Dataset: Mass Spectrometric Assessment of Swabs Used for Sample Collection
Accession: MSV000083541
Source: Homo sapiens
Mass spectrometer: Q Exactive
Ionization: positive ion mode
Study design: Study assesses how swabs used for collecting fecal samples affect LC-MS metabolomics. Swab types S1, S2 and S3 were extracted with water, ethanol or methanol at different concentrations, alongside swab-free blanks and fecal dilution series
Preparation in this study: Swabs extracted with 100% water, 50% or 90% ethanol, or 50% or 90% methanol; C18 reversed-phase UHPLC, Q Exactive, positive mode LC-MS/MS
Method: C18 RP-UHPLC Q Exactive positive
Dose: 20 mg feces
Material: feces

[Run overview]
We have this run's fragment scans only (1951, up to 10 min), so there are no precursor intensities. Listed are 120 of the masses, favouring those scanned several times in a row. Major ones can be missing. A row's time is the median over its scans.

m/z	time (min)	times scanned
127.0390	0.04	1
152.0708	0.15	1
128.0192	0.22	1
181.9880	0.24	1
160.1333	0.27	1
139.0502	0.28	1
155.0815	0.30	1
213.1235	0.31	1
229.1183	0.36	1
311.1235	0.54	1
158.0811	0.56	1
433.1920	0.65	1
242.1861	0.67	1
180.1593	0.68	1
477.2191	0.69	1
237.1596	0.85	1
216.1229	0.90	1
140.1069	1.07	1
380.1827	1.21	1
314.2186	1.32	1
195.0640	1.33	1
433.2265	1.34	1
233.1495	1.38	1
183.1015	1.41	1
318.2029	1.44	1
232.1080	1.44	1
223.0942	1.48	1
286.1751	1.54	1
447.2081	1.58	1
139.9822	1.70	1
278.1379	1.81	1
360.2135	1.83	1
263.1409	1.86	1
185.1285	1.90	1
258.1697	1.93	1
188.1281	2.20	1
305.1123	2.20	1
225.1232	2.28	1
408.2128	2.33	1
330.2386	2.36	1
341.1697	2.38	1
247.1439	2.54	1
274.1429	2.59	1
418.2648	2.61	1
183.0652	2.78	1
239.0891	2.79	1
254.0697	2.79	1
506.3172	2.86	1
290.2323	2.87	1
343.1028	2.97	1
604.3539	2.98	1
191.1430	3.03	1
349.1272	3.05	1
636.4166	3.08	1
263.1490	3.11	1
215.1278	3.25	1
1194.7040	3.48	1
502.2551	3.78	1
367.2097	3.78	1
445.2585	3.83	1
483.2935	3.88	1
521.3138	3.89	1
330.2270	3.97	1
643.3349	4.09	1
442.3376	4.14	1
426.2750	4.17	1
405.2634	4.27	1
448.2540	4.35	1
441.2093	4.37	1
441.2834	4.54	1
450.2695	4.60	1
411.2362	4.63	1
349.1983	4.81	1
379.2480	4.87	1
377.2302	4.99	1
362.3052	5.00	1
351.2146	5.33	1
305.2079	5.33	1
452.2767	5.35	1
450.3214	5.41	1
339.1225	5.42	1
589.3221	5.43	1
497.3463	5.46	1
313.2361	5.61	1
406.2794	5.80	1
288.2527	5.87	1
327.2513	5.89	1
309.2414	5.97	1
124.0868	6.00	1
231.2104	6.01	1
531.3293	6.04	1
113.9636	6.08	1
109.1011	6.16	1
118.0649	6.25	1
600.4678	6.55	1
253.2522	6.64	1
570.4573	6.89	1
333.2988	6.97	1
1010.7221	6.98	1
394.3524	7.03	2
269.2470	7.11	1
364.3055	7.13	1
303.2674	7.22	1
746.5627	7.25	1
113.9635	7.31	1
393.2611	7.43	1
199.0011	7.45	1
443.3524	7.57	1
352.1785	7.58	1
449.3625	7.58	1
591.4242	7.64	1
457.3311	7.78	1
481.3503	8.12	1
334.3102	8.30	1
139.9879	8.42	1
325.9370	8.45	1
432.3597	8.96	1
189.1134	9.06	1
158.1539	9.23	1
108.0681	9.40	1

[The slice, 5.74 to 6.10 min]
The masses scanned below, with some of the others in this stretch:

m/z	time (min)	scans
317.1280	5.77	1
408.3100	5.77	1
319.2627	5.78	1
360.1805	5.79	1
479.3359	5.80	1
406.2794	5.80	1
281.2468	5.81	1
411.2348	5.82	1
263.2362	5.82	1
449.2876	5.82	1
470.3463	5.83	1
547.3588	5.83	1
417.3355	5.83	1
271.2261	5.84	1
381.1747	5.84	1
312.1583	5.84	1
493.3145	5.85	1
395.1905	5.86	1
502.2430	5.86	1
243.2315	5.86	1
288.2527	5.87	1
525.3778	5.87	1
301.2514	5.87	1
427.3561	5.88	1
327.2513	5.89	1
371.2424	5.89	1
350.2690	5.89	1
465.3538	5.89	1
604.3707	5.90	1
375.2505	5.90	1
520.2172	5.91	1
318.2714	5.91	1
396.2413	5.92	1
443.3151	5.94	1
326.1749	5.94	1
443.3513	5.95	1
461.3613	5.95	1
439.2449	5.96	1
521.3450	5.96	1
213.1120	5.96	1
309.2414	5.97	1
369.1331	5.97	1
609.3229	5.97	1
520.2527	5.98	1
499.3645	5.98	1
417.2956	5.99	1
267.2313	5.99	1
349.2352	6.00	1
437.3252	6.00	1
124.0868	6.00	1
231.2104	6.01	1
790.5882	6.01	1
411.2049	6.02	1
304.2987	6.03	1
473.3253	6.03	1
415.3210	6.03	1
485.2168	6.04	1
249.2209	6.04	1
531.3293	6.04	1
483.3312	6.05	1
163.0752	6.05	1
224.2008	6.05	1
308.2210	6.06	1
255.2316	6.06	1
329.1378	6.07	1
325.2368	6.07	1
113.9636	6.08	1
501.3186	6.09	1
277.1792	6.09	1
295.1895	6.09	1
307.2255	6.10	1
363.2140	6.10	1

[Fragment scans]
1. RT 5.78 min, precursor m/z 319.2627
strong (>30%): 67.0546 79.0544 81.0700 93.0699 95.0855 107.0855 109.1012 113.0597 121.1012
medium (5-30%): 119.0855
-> The ion is C21H35O2+.
Assigned peaks:
  67.0546: C5H7+
  79.0544: C6H7+
  81.0700: C6H9+
  93.0699: C7H9+
  95.0855: C7H11+
  107.0855: C8H11+
  109.1012: C8H13+
  113.0597: C6H9O2+
  119.0855: C9H11+
  121.1012: C9H13+ loss of C12H22O2

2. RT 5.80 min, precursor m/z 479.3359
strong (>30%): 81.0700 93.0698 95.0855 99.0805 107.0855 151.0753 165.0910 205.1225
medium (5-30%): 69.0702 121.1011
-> Ion C28H47O6+, likely [M+H]+ of C28H46O6; structure open.
Assigned peaks:
  69.0702: C5H9+
  81.0700: C6H9+
  93.0698: C7H9+
  95.0855: C7H11+
  99.0805: C6H11O+
  107.0855: C8H11+
  121.1011: C9H13+
  151.0753: C9H11O2+
  165.0910: C10H13O2+
  205.1225: C13H17O2+

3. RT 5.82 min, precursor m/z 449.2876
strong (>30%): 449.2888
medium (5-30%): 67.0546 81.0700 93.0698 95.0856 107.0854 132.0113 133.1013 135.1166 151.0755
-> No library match. Formula: undetermined. By mass alone: 135.1166 C10H15+, 133.1013 C10H13+, 107.0854 C8H11+, 95.0856 C7H11+, 93.0698 C7H9+, 81.0700 C6H9+, 67.0546 C5H7+.

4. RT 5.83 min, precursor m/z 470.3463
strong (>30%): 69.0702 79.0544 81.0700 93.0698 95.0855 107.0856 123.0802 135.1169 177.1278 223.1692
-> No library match. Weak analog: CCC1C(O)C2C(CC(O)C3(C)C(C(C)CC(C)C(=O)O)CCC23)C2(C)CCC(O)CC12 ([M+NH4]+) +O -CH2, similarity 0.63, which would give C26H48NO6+. Ranked ion formulas (unconfirmed): C26H48NO6+, score 0.76. If C26H48NO6+: fragment formulas: 223.1692 C14H23O2+, 177.1278 C12H17O+, 135.1169 C10H15+, 123.0802 C8H11O+, 107.0856 C8H11+, 95.0855 C7H11+, 93.0698 C7H9+, 81.0700 C6H9+, 79.0544 C6H7+, 69.0702 C5H9+.

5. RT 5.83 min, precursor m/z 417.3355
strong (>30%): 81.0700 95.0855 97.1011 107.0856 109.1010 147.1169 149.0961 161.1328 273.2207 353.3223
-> The ion is C27H45O3+.
Assigned peaks:
  81.0700: C6H9+
  95.0855: C7H11+
  97.1011: C7H13+
  107.0856: C8H11+
  109.1010: C8H13+
  147.1169: C11H15+
  149.0961: C10H13O+
  161.1328: C12H17+
  273.2207: C19H29O+ loss of C8H16O2
  353.3223: C26H41+ loss of CH2O2 + H2O

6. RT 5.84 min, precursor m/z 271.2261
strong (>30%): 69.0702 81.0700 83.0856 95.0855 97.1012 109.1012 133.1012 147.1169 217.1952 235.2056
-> Level 3: related to the [M+H]+ ion of 16-hydroxypalmitic acid, O=C(O)CCCCCCCCCCCCCCCO, with -H2 (-2.0157 Da). Ion C16H31O3+, neutral C16H30O3. Most simply two fewer hydrogens (one more ring or double bond), position undetermined. The link is tentative.
Assigned peaks:
  69.0702: C5H9+
  81.0700: C6H9+ loss of C10H22O3
  83.0856: C6H11+ loss of C10H20O3
  95.0855: C7H11+ loss of C9H20O3
  97.1012: C7H13+ loss of C9H18O3
  109.1012: C8H13+ loss of C8H18O3
  133.1012: C10H13+
  147.1169: C11H15+
  217.1952: C16H25+ loss of 3 H2O
  235.2056: C16H27O+ loss of 2 H2O

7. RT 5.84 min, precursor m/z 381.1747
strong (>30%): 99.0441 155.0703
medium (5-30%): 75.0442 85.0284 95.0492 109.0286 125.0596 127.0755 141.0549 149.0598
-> The ion is C16H29O10+.
Assigned peaks:
  75.0442: C3H7O2+
  85.0284: C4H5O2+
  95.0492: C6H7O+
  99.0441: C5H7O2+
  109.0286: C6H5O2+
  125.0596: C7H9O2+
  127.0755: C7H11O2+
  141.0549: C7H9O3+
  149.0598: C9H9O2+
  155.0703: C8H11O3+

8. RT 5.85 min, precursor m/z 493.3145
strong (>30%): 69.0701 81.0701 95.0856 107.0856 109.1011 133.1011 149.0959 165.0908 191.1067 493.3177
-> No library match. Formula: undetermined. By mass alone: 133.1011 C10H13+, 109.1011 C8H13+, 107.0856 C8H11+, 95.0856 C7H11+, 81.0701 C6H9+, 69.0701 C5H9+.

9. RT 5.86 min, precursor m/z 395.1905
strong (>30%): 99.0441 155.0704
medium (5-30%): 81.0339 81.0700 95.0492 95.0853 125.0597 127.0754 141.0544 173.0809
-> Ion C17H31O10+, likely [M+H]+ of C17H30O10; structure open.
Assigned peaks:
  81.0339: C5H5O+
  81.0700: C6H9+
  95.0492: C6H7O+
  95.0853: C7H11+
  99.0441: C5H7O2+
  125.0597: C7H9O2+
  127.0754: C7H11O2+
  141.0544: C7H9O3+
  155.0704: C8H11O3+
  173.0809: C8H13O4+
Structure candidates for C17H30O10 [M+H]+, most likely first:
  COCC1OC(OC2C3COC(O3)C(OC)C2OC)C(OC)C(OC)C1O (in silico), p=0.10
  COCC1OC(OC2C3COC(O3)C(O)C2OC)C(OC)C(OC)C1OC (in silico), p=0.03
  COCC1OC(OC2C=C(OC)C(O)OC2CO)C(OC)C(OC)C1OC, p=0.03
  COCC1OC(OC2C3COC(O3)C(OC)C2OC)C(O)C(OC)C1OC (in silico), p=0.03
  not listed, p=0.81

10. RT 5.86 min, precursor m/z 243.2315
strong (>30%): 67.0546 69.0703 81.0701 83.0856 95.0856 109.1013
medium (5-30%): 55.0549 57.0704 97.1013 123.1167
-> Ion C15H31O2+, likely [M+H]+ of C15H30O2; structure open.
Assigned peaks:
  55.0549: C4H7+ loss of C11H24O2
  57.0704: C4H9+ loss of C11H22O2
  67.0546: C5H7+
  69.0703: C5H9+ loss of C10H22O2
  81.0701: C6H9+
  83.0856: C6H11+ loss of C9H20O2
  95.0856: C7H11+
  97.1013: C7H13+ loss of C8H18O2
  109.1013: C8H13+
  123.1167: C9H15+

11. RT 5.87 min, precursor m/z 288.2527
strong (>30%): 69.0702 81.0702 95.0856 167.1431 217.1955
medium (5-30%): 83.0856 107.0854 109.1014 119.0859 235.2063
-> Elutes with scan 6, and together they fit one molecule, C16H30O3, as [M+H]+ there and [M+NH4]+ here. The ion is then C16H34NO3+.
Assigned peaks:
  69.0702: C5H9+
  81.0702: C6H9+
  83.0856: C6H11+
  95.0856: C7H11+
  107.0854: C8H11+
  109.1014: C8H13+
  119.0859: C9H11+
  217.1955: C16H25+
  235.2063: C16H27O+ loss of 2 H2O + NH3

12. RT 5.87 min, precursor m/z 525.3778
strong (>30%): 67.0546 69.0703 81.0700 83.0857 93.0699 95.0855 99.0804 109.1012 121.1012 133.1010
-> Ion formula probably C30H53O7+.
Assigned peaks:
  67.0546: C5H7+
  69.0703: C5H9+
  81.0700: C6H9+
  83.0857: C6H11+
  93.0699: C7H9+
  95.0855: C7H11+
  99.0804: C6H11O+
  109.1012: C8H13+
  121.1012: C9H13+
  133.1010: C10H13+
Structure candidates for C30H52O7 [M+H]+, most likely first:
  Cubensic acid, CCC(C)CC(C=C(C)C(O)C(C)C=CC(O)C(C)C=CC(O)C(C)C=C(C)C(O)C(C)C(=O)O)CO, p=0.10
  not listed, p=0.90

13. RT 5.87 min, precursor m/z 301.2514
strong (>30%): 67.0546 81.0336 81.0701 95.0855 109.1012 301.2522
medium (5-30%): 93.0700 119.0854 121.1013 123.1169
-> The ion is C21H33O+.
Assigned peaks:
  67.0546: C5H7+
  81.0336: C5H5O+
  81.0701: C6H9+
  93.0700: C7H9+
  95.0855: C7H11+
  109.1012: C8H13+ loss of C13H20O
  119.0854: C9H11+ loss of C12H22O
  121.1013: C9H13+ loss of C12H20O
  123.1169: C9H15+ loss of C12H18O
  301.2522: precursor

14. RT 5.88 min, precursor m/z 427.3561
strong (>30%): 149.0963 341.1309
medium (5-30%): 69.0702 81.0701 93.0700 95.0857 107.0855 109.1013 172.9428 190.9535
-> Ion formula probably C29H47O2+.
Assigned peaks:
  69.0702: C5H9+
  81.0701: C6H9+
  93.0700: C7H9+
  95.0857: C7H11+
  107.0855: C8H11+
  109.1013: C8H13+
  149.0963: C10H13O+
Structure candidates for C29H46O2 [M+H]+, most likely first:
  Cholesta-3,5-dien-3-ol acetate, CC(=O)OC1=CC2=CCC3C(CCC4(C)C(C(C)CCCC(C)C)CCC34)C2(C)CC1, p=0.14
  CC(C)=CCCC(C)C1CCC2C3=C(CCC21C)C1(C)CCC(O)C(C)(C=O)C1CC3, p=0.04
  not listed, p=0.82

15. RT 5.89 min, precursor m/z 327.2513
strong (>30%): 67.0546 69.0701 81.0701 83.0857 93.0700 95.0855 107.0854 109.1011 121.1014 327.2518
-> The ion is C19H35O4+.
Assigned peaks:
  67.0546: C5H7+
  69.0701: C5H9+
  81.0701: C6H9+
  83.0857: C6H11+
  93.0700: C7H9+
  95.0855: C7H11+
  107.0854: C8H11+
  109.1011: C8H13+
  121.1014: C9H13+
  327.2518: precursor

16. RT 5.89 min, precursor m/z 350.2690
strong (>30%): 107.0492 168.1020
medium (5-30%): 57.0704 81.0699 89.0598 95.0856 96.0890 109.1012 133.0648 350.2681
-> Ion C21H36NO3+, likely [M+H]+ of C21H35NO3; structure open.
Assigned peaks:
  57.0704: C4H9+
  81.0699: C6H9+
  95.0856: C7H11+
  107.0492: C7H7O+
  109.1012: C8H13+
  133.0648: C9H9O+
  168.1020: C9H14NO2+ loss of C12H22O
  350.2681: precursor
Structure candidates for C21H35NO3 [M+H]+, most likely first:
  CCCCCCCCCCCC(=O)NC(CO)Cc1ccc(O)cc1 (in silico), p=0.23
  not listed, p=0.77

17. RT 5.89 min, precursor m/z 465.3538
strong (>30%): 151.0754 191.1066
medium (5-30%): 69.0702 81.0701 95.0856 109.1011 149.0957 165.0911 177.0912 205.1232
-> Ion C28H49O5+, likely [M+H]+ of C28H48O5; structure open. Likely class: Prenol lipids.
Assigned peaks:
  69.0702: C5H9+
  81.0701: C6H9+
  95.0856: C7H11+
  109.1011: C8H13+
  149.0957: C10H13O+
  151.0754: C9H11O2+
  165.0911: C10H13O2+
  177.0912: C11H13O2+
  191.1066: C12H15O2+
  205.1232: C13H17O2+
Structure candidates for C28H48O5 [M+H]+, most likely first:
  Cc1c(O)cc2c(c1C)OC(C)(CCCC(C)CCCC(C)(O)CCC(O)C(C)(C)O)CC2 (in silico), p=0.13
  not listed, p=0.87

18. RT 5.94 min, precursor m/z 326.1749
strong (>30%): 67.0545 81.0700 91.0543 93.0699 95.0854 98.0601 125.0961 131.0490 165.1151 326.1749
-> Ion formula probably C20H24NO3+.
Assigned peaks:
  67.0545: C5H7+
  81.0700: C6H9+
  91.0543: C7H7+
  93.0699: C7H9+
  95.0854: C7H11+
  98.0601: C5H8NO+
  125.0961: C8H13O+
  131.0490: C9H7O+ loss of C11H17NO2
  165.1151: C10H15NO+•
  326.1749: precursor

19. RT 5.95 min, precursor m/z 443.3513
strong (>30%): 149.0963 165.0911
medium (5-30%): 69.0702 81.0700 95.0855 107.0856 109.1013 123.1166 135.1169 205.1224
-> The ion is C29H47O3+. Likely class: Prenol lipids.
Assigned peaks:
  69.0702: C5H9+
  81.0700: C6H9+
  95.0855: C7H11+
  107.0856: C8H11+
  109.1013: C8H13+
  123.1166: C9H15+
  135.1169: C10H15+
  149.0963: C10H13O+
  165.0911: C10H13O2+
  205.1224: C13H17O2+

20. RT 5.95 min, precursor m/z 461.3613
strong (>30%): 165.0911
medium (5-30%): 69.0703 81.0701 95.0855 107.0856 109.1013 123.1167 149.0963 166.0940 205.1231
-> The ion is C29H49O4+. Likely class: Prenol lipids.
Assigned peaks:
  69.0703: C5H9+
  81.0701: C6H9+
  95.0855: C7H11+
  107.0856: C8H11+
  109.1013: C8H13+
  123.1167: C9H15+
  149.0963: C10H13O+
  165.0911: C10H13O2+
  205.1231: C13H17O2+

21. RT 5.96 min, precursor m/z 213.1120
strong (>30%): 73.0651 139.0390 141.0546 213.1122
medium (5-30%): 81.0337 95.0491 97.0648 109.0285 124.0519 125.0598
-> The ion is C11H17O4+.
Assigned peaks:
  73.0651: C4H9O+ loss of C7H8O3
  81.0337: C5H5O+ loss of C6H12O3
  95.0491: C6H7O+ loss of C5H10O3
  97.0648: C6H9O+ loss of C5H8O3
  109.0285: C6H5O2+ loss of C5H12O2
  124.0519: C7H8O2+•
  125.0598: C7H9O2+ loss of C4H8O2
  139.0390: C7H7O3+ loss of C4H10O
  141.0546: C7H9O3+ loss of C4H8O
  213.1122: precursor

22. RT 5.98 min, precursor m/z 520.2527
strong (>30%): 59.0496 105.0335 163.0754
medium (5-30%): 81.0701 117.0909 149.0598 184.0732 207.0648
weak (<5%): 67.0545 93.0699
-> Ion C27H38NO9+, likely [M+NH4]+ of C27H34O9; structure open. Likely class: Benzene and substituted derivatives.
Assigned peaks:
  59.0496: C3H7O+
  67.0545: C5H7+
  81.0701: C6H9+
  93.0699: C7H9+
  105.0335: C7H5O+
  117.0909: C6H13O2+
  149.0598: C9H9O2+
  163.0754: C10H11O2+
  207.0648: C11H11O4+

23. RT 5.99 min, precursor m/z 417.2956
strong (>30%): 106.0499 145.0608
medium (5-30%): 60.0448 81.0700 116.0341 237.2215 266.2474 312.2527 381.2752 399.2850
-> Ion C21H41N2O6+, likely [M+H]+ of C21H40N2O6; structure open. Likely class: Carboxylic acids and derivatives.
Assigned peaks:
  60.0448: C2H6NO+
  81.0700: C6H9+
  106.0499: C3H8NO3+
  116.0341: C4H6NO3+
  145.0608: C5H9N2O3+
  237.2215: C16H29O+ loss of C5H12N2O5
  266.2474: C17H32NO+ loss of C4H9NO5
  312.2527: C18H34NO3+ loss of C3H7NO3
  381.2752: C21H37N2O4+ loss of 2 H2O
  399.2850: C21H39N2O5+ loss of H2O
Structure candidates for C21H40N2O6 [M+H]+, most likely first:
  CCCCCCCCCCCCCC(O)CC(=O)NCC(=O)NC(CO)C(=O)O (in silico), p=0.15
  CC(C)CCCCCCCCCCC(O)CC(=O)NCC(=O)NC(CO)C(=O)O (in silico), p=0.06
  not listed, p=0.79

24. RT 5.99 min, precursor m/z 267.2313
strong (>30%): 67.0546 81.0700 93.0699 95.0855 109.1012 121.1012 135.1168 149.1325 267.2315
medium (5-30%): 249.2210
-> The ion is C17H31O2+.
Assigned peaks:
  67.0546: C5H7+
  81.0700: C6H9+ loss of C11H22O2
  93.0699: C7H9+ loss of C10H22O2
  95.0855: C7H11+ loss of C10H20O2
  109.1012: C8H13+ loss of C9H18O2
  121.1012: C9H13+ loss of C8H18O2
  135.1168: C10H15+ loss of C7H16O2
  149.1325: C11H17+ loss of C6H14O2
  249.2210: C17H29O+ loss of H2O
  267.2315: precursor

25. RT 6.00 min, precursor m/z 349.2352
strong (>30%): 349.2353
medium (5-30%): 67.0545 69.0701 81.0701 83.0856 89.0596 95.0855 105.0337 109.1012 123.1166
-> Ion C19H34NaO4+, likely [M+Na]+ of C19H34O4; structure open.
Assigned peaks:
  67.0545: C5H7+
  69.0701: C5H9+
  81.0701: C6H9+
  83.0856: C6H11+
  95.0855: C7H11+
  105.0337: C7H5O+
  109.1012: C8H13+
  123.1166: C9H15+
  349.2353: precursor

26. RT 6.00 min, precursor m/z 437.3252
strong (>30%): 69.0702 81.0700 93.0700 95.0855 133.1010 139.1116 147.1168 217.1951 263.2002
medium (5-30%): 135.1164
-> Ion formula probably C26H45O5+.
Assigned peaks:
  69.0702: C5H9+
  81.0700: C6H9+
  93.0700: C7H9+
  95.0855: C7H11+
  133.1010: C10H13+
  135.1164: C10H15+
  139.1116: C9H15O+
  147.1168: C11H15+
  217.1951: C16H25+
  263.2002: C17H27O2+ loss of C9H18O3

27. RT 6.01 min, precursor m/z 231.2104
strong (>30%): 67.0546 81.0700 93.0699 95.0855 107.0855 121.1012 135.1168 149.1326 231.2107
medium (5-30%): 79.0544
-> The ion is C17H27+.
Assigned peaks:
  67.0546: C5H7+ loss of C12H20
  79.0544: C6H7+ loss of C11H20
  81.0700: C6H9+ loss of C11H18
  93.0699: C7H9+ loss of C10H18
  95.0855: C7H11+ loss of C10H16
  107.0855: C8H11+ loss of C9H16
  121.1012: C9H13+ loss of C8H14
  135.1168: C10H15+ loss of C7H12
  149.1326: C11H17+ loss of C6H10
  231.2107: precursor

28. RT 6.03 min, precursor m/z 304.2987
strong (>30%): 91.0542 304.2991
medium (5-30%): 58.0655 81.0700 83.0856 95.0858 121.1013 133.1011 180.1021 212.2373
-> Ion formula probably C21H38N+. A better scan would help confirm this.
Assigned peaks:
  58.0655: C3H8N+
  81.0700: C6H9+
  83.0856: C6H11+
  91.0542: C7H7+
  95.0858: C7H11+
  121.1013: C9H13+ loss of C12H25N
  133.1011: C10H13+ loss of C11H25N
  212.2373: C14H30N+ loss of C7H8
  304.2991: precursor
Structure candidates for C21H38N [M]+, most likely first:
  Benzododecinium, CCCCCCCCCCCC[N+](C)(C)Cc1ccccc1, p=0.37
  Cetylpyridinium, CCCCCCCCCCCCCCCC[n+]1ccccc1, p=0.07
  not listed, p=0.56

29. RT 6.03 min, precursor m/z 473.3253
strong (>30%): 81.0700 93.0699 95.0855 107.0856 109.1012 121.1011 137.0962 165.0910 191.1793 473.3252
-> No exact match. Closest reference: 11-Keto-beta-boswellic acid, CC1CCC2(C)CCC3(C)C(=CC(=O)C4C5(C)CCC(O)C(C)(C(=O)O)C5CCC43C)C2C1C ([M+H]+ 471.3469), shifted by +1.9793 (+O -CH2). Ion C29H45O5+, neutral C29H44O5. The scaffold is a hypothesis.
Assigned peaks:
  81.0700: C6H9+
  93.0699: C7H9+
  95.0855: C7H11+
  107.0856: C8H11+
  109.1012: C8H13+
  121.1011: C9H13+
  137.0962: C9H13O+
  165.0910: C10H13O2+
  191.1793: C14H23+
  473.3252: precursor

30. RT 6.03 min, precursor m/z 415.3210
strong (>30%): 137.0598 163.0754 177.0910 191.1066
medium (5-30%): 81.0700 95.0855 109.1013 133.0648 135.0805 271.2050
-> The ion is C27H43O3+. Likely class: Prenol lipids.
Assigned peaks:
  81.0700: C6H9+
  95.0855: C7H11+
  109.1013: C8H13+
  133.0648: C9H9O+
  135.0805: C9H11O+
  137.0598: C8H9O2+
  163.0754: C10H11O2+
  177.0910: C11H13O2+
  191.1066: C12H15O2+
  271.2050: C19H27O+ loss of C8H16O2

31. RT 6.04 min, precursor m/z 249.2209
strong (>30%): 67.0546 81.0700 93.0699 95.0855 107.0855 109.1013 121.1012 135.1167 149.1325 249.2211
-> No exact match. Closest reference: FA 18:2 ([M+H-H2O]+ 263.2369), shifted by -14.0157 (-CH2). That gives C17H29O+. The scaffold is a hypothesis.
Assigned peaks:
  67.0546: C5H7+ loss of C12H22O
  81.0700: C6H9+ loss of C11H20O
  93.0699: C7H9+ loss of C10H20O
  95.0855: C7H11+ loss of C10H18O
  107.0855: C8H11+ loss of C9H18O
  109.1013: C8H13+ loss of C9H16O
  121.1012: C9H13+ loss of C8H16O
  135.1167: C10H15+ loss of C7H14O
  149.1325: C11H17+ loss of C6H12O
  249.2211: precursor

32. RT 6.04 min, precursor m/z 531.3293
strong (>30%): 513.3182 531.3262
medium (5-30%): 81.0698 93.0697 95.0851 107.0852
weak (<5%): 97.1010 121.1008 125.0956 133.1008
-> Ion formula probably C29H48NaO7+.
Assigned peaks:
  81.0698: C6H9+
  93.0697: C7H9+
  95.0851: C7H11+
  97.1010: C7H13+
  107.0852: C8H11+
  121.1008: C9H13+
  125.0956: C8H13O+
  133.1008: C10H13+
  513.3182: C29H46NaO6+ loss of H2O
  531.3262: precursor

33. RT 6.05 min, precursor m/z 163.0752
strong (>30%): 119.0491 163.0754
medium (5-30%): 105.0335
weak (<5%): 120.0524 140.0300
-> The ion is C10H11O2+.
Assigned peaks:
  105.0335: C7H5O+ loss of C3H6O
  119.0491: C8H7O+ loss of C2H4O
  163.0754: precursor

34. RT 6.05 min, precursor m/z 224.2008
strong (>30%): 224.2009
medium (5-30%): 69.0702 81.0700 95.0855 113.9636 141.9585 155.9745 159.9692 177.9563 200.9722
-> The ion is C14H26NO+.

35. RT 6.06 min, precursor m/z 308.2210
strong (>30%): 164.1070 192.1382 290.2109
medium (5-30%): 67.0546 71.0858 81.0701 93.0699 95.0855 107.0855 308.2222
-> The ion is C18H30NO3+.
Assigned peaks:
  67.0546: C5H7+
  71.0858: C5H11+
  81.0701: C6H9+
  93.0699: C7H9+
  95.0855: C7H11+
  107.0855: C8H11+
  164.1070: C10H14NO+ loss of C8H16O2
  192.1382: C12H18NO+ loss of C6H12O2
  290.2109: C18H28NO2+ loss of H2O
  308.2222: precursor

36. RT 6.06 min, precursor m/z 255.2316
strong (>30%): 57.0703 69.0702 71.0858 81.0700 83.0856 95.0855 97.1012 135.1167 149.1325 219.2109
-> The ion is C16H31O2+. Likely class: Fatty Acyls.
Assigned peaks:
  57.0703: C4H9+ loss of C12H22O2
  69.0702: C5H9+ loss of C11H22O2
  71.0858: C5H11+ loss of C11H20O2
  81.0700: C6H9+ loss of C10H22O2
  83.0856: C6H11+ loss of C10H20O2
  95.0855: C7H11+ loss of C9H20O2
  97.1012: C7H13+ loss of C9H18O2
  135.1167: C10H15+
  219.2109: C16H27+ loss of 2 H2O

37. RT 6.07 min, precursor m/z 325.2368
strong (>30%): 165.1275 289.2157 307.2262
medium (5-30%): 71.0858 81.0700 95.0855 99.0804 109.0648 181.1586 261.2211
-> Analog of FA 18:2;O; mass difference +27.9949, +CO. Ion C19H33O4+, neutral C19H32O4. The formula is firmer than the structure.
Assigned peaks:
  81.0700: C6H9+
  95.0855: C7H11+
  99.0804: C6H11O+
  109.0648: C7H9O+
  165.1275: C11H17O+ loss of C8H16O3
  181.1586: C12H21O+ loss of C7H12O3
  261.2211: C18H29O+ loss of CH2O2 + H2O
  289.2157: C19H29O2+ loss of 2 H2O
  307.2262: C19H31O3+ loss of H2O

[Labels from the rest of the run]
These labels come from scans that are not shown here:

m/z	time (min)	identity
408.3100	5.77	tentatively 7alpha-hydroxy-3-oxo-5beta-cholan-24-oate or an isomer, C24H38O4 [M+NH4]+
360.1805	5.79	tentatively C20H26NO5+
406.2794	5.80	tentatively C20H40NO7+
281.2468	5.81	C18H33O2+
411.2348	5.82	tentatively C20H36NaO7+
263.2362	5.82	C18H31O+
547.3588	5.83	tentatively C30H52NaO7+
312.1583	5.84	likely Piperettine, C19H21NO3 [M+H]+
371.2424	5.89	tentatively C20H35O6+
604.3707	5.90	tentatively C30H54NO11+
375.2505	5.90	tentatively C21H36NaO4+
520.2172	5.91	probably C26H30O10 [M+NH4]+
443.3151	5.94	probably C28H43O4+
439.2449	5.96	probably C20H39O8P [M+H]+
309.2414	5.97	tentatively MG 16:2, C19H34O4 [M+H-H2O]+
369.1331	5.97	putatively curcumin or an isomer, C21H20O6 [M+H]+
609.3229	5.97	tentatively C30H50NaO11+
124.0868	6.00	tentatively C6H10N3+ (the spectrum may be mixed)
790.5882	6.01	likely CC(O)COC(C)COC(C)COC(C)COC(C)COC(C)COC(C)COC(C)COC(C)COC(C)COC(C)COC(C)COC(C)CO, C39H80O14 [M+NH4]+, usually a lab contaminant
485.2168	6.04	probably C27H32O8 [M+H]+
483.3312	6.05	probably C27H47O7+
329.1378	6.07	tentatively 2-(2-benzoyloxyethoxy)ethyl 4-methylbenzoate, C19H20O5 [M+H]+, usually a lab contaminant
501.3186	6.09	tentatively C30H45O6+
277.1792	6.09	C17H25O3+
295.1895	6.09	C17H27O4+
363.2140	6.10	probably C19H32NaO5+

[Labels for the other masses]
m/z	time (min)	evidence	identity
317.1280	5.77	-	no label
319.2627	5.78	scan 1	C21H35O2+
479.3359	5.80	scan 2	probably C28H46O6 [M+H]+
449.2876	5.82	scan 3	no label
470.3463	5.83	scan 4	no label
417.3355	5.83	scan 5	C27H45O3+
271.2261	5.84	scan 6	probably C16H30O3 [M+H]+
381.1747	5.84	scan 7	C16H29O10+
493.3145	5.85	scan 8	no label
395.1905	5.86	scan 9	probably C17H30O10 [M+H]+
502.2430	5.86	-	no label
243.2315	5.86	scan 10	probably C15H30O2 [M+H]+
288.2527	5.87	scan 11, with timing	probably [M+NH4]+ of the molecule that gives 271.2261 (C16H30O3)
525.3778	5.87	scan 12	tentatively C30H53O7+
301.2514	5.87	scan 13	C21H33O+
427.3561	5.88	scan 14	tentatively C29H47O2+
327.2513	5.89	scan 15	C19H35O4+
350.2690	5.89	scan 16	probably C21H35NO3 [M+H]+
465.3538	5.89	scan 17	probably C28H48O5 [M+H]+
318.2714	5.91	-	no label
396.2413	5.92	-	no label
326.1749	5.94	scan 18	tentatively C20H24NO3+
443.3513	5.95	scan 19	C29H47O3+
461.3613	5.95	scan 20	C29H49O4+
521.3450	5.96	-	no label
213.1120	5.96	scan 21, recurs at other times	C11H17O4+ (perhaps background, or a peak's tail)
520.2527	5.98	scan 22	probably C27H34O9 [M+NH4]+
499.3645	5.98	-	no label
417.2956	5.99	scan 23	probably C21H40N2O6 [M+H]+
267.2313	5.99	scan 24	C17H31O2+
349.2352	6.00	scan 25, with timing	probably [M+Na]+ of the molecule that gives 309.2414 (tentatively MG 16:2)
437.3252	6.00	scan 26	tentatively C26H45O5+
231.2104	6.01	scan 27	C17H27+
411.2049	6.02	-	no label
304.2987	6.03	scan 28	tentatively C21H38N+
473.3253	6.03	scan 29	probably C29H44O5 [M+H]+
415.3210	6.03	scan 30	C27H43O3+
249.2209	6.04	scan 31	C17H29O+
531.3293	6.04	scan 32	tentatively C29H48NaO7+
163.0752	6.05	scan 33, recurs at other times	C10H11O2+ (perhaps background, or a peak's tail)
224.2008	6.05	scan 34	probably C14H26NO+
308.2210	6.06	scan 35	C18H30NO3+
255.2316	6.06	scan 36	C16H31O2+
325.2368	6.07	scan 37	C19H33O4+
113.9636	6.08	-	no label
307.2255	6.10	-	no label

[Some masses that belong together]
- At 5.84 min, 2 masses probably come from one molecule, C16H30O3: 271.2261 [M+H]+ and 288.2527 [M+NH4]+.
- At 5.97 min, 2 masses probably come from one molecule, tentatively MG 16:2 (C19H34O4): 309.2414 [M+H-H2O]+ and 349.2352 [M+Na]+.